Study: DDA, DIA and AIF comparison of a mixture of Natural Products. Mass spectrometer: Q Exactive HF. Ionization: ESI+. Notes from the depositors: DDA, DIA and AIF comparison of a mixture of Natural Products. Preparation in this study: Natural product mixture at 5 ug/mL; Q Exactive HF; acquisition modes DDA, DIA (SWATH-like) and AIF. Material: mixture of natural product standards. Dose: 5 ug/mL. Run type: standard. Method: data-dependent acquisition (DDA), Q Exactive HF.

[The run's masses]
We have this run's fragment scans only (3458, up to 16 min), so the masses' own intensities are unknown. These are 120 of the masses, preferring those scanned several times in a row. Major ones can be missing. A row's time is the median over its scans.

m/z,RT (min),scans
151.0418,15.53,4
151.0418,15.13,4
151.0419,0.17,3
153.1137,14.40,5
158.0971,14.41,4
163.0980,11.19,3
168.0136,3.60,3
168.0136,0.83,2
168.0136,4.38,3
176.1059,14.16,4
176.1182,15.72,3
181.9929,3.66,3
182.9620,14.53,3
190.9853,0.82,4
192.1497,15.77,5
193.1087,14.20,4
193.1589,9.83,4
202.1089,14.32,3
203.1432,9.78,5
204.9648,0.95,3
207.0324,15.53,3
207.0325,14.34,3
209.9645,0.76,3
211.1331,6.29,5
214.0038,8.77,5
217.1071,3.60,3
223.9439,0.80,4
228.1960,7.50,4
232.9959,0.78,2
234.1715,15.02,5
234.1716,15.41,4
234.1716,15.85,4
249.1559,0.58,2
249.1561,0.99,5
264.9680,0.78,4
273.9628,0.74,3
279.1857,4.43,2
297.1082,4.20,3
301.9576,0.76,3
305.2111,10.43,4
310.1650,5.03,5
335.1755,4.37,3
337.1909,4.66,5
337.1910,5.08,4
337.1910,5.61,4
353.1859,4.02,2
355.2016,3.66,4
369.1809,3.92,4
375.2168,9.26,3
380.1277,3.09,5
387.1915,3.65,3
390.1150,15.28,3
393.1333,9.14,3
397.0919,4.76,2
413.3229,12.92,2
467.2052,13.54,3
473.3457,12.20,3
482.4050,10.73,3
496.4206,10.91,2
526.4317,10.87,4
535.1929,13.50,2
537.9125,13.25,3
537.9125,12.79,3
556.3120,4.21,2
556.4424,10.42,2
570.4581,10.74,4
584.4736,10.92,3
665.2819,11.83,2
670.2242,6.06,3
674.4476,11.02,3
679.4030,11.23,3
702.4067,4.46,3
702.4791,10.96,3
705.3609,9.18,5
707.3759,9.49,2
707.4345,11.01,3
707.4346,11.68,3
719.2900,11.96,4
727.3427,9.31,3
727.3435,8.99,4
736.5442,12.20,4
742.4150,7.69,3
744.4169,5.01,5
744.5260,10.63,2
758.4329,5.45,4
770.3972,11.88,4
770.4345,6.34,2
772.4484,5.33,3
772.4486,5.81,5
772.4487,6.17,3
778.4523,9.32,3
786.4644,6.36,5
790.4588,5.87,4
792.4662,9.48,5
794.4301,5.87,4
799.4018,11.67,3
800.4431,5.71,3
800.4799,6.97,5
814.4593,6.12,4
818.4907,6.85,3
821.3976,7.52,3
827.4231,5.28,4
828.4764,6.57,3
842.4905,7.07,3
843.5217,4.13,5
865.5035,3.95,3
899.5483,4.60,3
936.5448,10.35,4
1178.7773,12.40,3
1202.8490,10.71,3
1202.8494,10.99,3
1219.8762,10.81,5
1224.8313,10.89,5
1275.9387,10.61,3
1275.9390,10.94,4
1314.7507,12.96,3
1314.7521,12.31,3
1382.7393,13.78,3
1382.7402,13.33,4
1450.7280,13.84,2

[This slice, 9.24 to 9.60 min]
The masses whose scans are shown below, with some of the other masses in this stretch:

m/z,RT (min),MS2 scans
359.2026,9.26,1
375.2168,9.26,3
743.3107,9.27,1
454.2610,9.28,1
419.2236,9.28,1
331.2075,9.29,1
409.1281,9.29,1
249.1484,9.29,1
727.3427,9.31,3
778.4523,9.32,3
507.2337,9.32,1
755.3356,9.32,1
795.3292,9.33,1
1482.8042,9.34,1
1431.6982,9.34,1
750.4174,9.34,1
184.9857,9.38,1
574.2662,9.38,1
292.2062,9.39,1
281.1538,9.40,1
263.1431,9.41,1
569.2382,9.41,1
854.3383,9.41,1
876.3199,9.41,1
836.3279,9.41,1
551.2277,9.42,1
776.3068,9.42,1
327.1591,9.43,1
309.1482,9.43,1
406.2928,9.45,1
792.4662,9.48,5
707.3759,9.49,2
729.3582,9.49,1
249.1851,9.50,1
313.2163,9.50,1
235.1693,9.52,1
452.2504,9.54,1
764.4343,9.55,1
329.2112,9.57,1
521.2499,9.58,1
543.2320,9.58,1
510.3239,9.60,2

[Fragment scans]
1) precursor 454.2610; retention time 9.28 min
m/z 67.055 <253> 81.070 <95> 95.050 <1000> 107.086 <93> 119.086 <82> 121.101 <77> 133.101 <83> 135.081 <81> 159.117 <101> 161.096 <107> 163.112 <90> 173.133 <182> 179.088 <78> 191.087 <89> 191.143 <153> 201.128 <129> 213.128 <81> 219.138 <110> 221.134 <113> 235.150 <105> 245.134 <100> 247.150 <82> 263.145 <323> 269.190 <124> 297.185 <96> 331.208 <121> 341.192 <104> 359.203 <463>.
By mass alone: 173.133 C13H17+, 159.117 C12H15+, 95.050 C6H7O+, 81.070 C6H9+, 67.055 C5H7+.

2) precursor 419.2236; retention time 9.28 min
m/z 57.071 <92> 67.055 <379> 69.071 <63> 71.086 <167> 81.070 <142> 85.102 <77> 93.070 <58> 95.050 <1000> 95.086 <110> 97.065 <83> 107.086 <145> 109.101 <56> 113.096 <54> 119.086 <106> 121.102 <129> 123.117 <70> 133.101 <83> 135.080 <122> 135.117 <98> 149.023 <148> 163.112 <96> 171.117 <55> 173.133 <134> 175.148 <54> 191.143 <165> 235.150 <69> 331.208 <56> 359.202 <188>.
Losses from the precursor: C2H4O2 to 359.202. By mass alone: 107.086 C8H11+, 95.050 C6H7O+, 81.070 C6H9+, 71.086 C5H11+, 67.055 C5H7+.

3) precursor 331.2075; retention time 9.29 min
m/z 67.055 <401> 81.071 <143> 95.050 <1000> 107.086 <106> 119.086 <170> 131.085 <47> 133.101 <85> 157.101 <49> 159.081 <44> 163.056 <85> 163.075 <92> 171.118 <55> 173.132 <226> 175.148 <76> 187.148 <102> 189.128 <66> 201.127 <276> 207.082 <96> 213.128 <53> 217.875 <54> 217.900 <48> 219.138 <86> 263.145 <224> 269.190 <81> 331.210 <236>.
Losses from the precursor: C5H8 to 263.145. By mass alone: 173.132 C13H17+, 133.101 C10H13+, 119.086 C9H11+, 107.086 C8H11+, 95.050 C6H7O+.

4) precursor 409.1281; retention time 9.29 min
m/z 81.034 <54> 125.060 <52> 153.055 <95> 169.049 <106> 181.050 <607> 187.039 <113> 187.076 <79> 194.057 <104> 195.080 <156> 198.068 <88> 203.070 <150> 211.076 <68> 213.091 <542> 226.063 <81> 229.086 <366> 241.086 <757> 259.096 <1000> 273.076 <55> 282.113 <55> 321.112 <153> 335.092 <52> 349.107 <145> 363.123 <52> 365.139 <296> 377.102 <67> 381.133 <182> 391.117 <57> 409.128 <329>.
The ion is C23H21O7+. Confidence 0.99.

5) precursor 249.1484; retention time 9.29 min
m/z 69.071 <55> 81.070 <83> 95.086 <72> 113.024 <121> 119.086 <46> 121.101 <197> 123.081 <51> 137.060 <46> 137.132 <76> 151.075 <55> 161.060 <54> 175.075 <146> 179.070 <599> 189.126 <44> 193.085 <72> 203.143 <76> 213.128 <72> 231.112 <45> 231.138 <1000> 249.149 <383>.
Ion C15H21O3+, likely [M+H]+ of C15H20O3; structure open. Confidence 0.77.

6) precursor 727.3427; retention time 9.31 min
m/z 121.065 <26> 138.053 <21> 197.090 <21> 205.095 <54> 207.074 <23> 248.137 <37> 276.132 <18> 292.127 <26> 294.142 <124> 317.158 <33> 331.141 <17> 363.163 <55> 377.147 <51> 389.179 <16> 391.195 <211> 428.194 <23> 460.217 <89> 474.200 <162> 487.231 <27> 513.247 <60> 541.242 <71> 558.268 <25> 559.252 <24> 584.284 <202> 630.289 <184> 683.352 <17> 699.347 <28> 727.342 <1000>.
Losses from the precursor: CO to 699.347. [M+Na]+ of C37H48N6O8; a weak lead is Antibiotic A-54556B, CC=CC=CC=CC(=O)NC(Cc1ccccc1)C(=O)NC1COC(=O)C2CCCN2C(=O)C(C)NC(=O)C(C)N(C)C(=O)C2CCCN2C1=O or something close to it. Confidence 0.62.

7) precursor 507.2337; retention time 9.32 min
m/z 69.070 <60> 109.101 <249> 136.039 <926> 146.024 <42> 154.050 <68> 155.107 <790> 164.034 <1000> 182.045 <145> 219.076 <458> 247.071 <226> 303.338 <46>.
Ion C25H35N2O9+, likely [M+H]+ of C25H34N2O9; structure open. Confidence 0.98. Class: Benzene and substituted derivatives.
Structure candidates for C25H34N2O9 [M+H]+, most likely first:
0.13 Antimycin A4a, CCCCC1C(=O)OC(C)C(NC(=O)c2cccc(NC=O)c2O)C(=O)OC(C)C1OC(=O)C(C)C
0.11 Antimycin A4, CCCCC1C(=O)OC(C)C(NC(=O)c2cccc(NC=O)c2O)C(=O)OC(C)C1OC(=O)CCC
0.76 other

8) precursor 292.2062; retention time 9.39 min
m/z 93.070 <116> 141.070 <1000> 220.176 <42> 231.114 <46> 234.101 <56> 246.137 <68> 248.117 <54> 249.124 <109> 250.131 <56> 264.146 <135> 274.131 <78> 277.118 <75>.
The ion is C21H26N+. Confidence 1.00. Class: Naphthalenes.

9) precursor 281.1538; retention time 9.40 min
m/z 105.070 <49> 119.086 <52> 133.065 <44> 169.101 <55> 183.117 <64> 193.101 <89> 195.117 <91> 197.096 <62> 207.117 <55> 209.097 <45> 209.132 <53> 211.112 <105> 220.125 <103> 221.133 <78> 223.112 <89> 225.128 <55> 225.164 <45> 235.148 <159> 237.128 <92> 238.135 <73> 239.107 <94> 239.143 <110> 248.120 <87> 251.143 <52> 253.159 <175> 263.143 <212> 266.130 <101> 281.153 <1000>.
The ion is C19H21O2+. Confidence 1.00.

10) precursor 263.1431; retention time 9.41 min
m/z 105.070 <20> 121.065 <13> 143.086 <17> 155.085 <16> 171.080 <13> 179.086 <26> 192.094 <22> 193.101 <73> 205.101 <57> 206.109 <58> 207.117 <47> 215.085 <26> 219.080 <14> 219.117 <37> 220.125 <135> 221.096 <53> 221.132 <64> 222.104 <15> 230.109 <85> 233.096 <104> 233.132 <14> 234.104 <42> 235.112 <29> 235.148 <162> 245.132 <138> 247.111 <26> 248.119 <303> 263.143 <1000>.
The ion is C19H19O+. Confidence 1.00.

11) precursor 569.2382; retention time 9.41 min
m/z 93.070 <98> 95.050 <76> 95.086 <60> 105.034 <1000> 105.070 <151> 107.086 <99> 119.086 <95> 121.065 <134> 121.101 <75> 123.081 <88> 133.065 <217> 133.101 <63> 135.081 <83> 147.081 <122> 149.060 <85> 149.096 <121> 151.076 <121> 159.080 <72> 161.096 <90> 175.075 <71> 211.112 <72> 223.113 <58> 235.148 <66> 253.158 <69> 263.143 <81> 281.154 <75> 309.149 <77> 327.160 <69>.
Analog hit: Baccatin III | CC(=O)OC1=C2C(C)C(O)CC(O)(C(OC(=O)c3ccccc3)C3C4(OC(C)=O)COC4CC(O)C3(C)C1=O)C2(C)C | [M+H]+ | delta -18.0106 | -H2O. Ion formula C31H37O10+. Reads as water lost: an anhydro form, or an in-source dehydration ion of the same compound. The scaffold is a hypothesis.

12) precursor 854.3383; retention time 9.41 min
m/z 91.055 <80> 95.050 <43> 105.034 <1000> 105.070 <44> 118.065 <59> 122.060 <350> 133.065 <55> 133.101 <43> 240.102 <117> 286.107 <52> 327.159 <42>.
[M+H]+ of C47H51NO14; best candidate, uncertain: Paclitaxel, CC(=O)OC1C(=O)C2(C)C(O)CC3OCC3(OC(C)=O)C2C(OC(=O)c2ccccc2)C2(O)CC(OC(=O)C(O)C(NC(=O)c3ccccc3)c3ccccc3)C(C)=C1C2(C)C. Confidence 0.53. Class: Prenol lipids.
Structure candidates for C47H51NO14 [M+H]+, most likely first:
0.53 Paclitaxel, CC(=O)OC1C(=O)C2(C)C(O)CC3OCC3(OC(C)=O)C2C(OC(=O)c2ccccc2)C2(O)CC(OC(=O)C(O)C(NC(=O)c3ccccc3)c3ccccc3)C(C)=C1C2(C)C
0.05 CC(=O)OC1C(=O)C2(C)C(O)CC3OCC3(OC(=O)c3ccccc3)C2C(OC(C)=O)C2(O)CC(OC(=O)C(O)C(NC(=O)c3ccccc3)c3ccccc3)C(C)=C1C2(C)C
0.42 other

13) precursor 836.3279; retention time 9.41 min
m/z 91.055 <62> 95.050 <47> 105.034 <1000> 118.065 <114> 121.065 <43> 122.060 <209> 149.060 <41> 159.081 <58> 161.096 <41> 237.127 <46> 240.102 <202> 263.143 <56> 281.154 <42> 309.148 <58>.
Elutes with scan 12, and together they fit one molecule, C47H51NO14, as [M+H]+ there and [M+H-H2O]+ here. The ion is then C47H50NO13+.

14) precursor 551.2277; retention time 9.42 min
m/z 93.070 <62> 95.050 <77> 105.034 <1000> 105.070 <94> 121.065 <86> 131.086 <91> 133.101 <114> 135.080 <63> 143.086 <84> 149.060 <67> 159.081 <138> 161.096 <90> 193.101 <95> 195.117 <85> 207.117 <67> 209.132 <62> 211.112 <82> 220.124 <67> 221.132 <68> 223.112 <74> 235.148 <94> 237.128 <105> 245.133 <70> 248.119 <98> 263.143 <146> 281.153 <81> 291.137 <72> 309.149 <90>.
The ion is C31H35O9+. Confidence 0.99.

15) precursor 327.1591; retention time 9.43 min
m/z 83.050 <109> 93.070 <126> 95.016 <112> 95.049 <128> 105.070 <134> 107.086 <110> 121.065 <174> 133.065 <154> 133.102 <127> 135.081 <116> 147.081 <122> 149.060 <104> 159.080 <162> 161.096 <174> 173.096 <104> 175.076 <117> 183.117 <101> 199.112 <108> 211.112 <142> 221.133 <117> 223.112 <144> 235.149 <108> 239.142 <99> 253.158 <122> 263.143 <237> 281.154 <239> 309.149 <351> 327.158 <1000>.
The ion is C20H23O4+. Confidence 0.99.

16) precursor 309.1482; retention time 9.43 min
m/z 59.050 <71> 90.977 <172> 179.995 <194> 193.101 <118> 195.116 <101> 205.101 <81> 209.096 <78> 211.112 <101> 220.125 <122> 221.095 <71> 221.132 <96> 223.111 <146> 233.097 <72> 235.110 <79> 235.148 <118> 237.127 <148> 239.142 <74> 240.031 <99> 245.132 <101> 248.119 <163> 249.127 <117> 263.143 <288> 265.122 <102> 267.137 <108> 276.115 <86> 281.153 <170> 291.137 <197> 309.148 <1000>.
The ion is C20H21O3+. Confidence 1.00.

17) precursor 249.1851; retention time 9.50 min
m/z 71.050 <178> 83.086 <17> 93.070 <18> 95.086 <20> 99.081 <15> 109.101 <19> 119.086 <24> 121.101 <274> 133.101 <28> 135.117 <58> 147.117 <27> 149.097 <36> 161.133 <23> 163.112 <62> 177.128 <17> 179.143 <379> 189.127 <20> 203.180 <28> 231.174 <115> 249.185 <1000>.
The ion is C16H25O2+. Confidence 0.99.

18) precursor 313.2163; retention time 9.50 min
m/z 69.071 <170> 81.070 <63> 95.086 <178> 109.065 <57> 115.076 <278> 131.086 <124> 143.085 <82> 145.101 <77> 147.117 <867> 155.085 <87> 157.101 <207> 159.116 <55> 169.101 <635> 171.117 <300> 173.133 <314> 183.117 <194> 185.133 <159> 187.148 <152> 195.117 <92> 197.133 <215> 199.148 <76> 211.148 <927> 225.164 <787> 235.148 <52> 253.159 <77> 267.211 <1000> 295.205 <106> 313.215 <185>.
The ion is C21H29O2+. Confidence 1.00. Class: Prenol lipids.

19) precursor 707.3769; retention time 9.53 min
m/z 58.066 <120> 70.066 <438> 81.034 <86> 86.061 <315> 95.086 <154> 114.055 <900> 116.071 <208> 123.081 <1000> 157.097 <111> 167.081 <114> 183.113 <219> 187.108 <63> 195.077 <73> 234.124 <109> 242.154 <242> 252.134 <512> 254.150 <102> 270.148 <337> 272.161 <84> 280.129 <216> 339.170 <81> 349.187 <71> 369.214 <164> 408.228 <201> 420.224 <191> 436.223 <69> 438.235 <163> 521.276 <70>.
Ion C37H51N6O8+, likely [M+H]+ of C37H50N6O8; structure open. Confidence 0.96. Class: Peptidomimetics.
Structure candidates for C37H50N6O8 [M+H]+, most likely first:
0.19 CCCC=CC=CC(=O)NC(Cc1ccccc1)C(=O)NC1COC(=O)C2CCCN2C(=O)C(C)NC(=O)C(C)N(C)C(=O)C2CCCN2C1=O (in silico)
0.81 other

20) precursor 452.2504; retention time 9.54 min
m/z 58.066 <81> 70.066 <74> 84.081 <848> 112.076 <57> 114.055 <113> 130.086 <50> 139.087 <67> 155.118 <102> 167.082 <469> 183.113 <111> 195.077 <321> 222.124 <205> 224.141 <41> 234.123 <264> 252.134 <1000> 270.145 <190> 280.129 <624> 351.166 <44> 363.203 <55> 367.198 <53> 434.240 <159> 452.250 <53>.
The ion is C21H34N5O6+. Confidence 0.99.

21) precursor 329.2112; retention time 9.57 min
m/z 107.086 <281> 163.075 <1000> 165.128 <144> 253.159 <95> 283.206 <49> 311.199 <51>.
The ion is C21H29O3+. Confidence 1.00.

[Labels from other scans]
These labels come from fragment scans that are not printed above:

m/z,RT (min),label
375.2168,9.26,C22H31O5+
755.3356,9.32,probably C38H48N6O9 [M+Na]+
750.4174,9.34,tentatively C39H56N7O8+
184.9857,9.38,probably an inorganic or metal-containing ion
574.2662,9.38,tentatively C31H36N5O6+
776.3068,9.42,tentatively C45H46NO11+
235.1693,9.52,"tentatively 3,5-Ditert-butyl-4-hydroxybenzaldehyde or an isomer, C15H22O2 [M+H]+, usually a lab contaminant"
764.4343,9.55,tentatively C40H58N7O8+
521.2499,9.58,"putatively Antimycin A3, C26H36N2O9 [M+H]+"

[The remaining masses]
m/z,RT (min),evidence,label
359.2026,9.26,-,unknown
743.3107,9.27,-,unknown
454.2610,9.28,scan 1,unknown
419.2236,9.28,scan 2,unknown
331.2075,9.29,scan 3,unknown
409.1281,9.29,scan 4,C23H21O7+
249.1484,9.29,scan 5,probably C15H20O3 [M+H]+
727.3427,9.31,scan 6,"tentatively Antibiotic A-54556B or an isomer, C37H48N6O8 [M+Na]+"
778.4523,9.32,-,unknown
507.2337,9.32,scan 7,probably C25H34N2O9 [M+H]+
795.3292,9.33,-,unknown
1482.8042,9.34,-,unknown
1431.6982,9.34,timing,probably [2M+Na]+ of the molecule that gives 727.3427 (tentatively Antibiotic A-54556B or an isomer)
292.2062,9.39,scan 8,C21H26N+
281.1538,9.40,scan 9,C19H21O2+
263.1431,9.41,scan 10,C19H19O+
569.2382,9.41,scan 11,C31H37O10+
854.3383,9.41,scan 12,"tentatively Paclitaxel, C47H51NO14 [M+H]+"
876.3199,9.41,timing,probably [M+Na]+ of the molecule that gives 854.3383 (tentatively Paclitaxel)
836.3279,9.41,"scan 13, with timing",probably [M+H-H2O]+ of the molecule that gives 854.3383 (tentatively Paclitaxel)
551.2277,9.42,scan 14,C31H35O9+
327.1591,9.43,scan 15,C20H23O4+
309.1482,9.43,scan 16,C20H21O3+
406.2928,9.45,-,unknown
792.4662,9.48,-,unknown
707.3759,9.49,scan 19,probably C37H50N6O8 [M+H]+
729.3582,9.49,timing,probably [M+Na]+ of the molecule that gives 707.3759 (C37H50N6O8)
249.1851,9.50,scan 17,C16H25O2+
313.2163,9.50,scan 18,C21H29O2+
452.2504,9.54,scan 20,C21H34N5O6+
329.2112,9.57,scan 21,C21H29O3+
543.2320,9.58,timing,probably [M+Na]+ of the molecule that gives 521.2499 (putatively Antimycin A3)
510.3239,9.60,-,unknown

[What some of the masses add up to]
- At 9.31 min, 2 masses probably come from one molecule, tentatively Antibiotic A-54556B or an isomer (C37H48N6O8): 727.3427 [M+Na]+ and 1431.6982 [2M+Na]+.
- At 9.41 min, 3 masses probably come from one molecule, tentatively Paclitaxel (C47H51NO14): 854.3383 [M+H]+, 876.3199 [M+Na]+ and 836.3279 [M+H-H2O]+.
- At 9.49 min, 2 masses probably come from one molecule, C37H50N6O8: 707.3759 [M+H]+ and 729.3582 [M+Na]+.
- At 9.58 min, 2 masses probably come from one molecule, putatively Antimycin A3 (C26H36N2O9): 521.2499 [M+H]+ and 543.2320 [M+Na]+.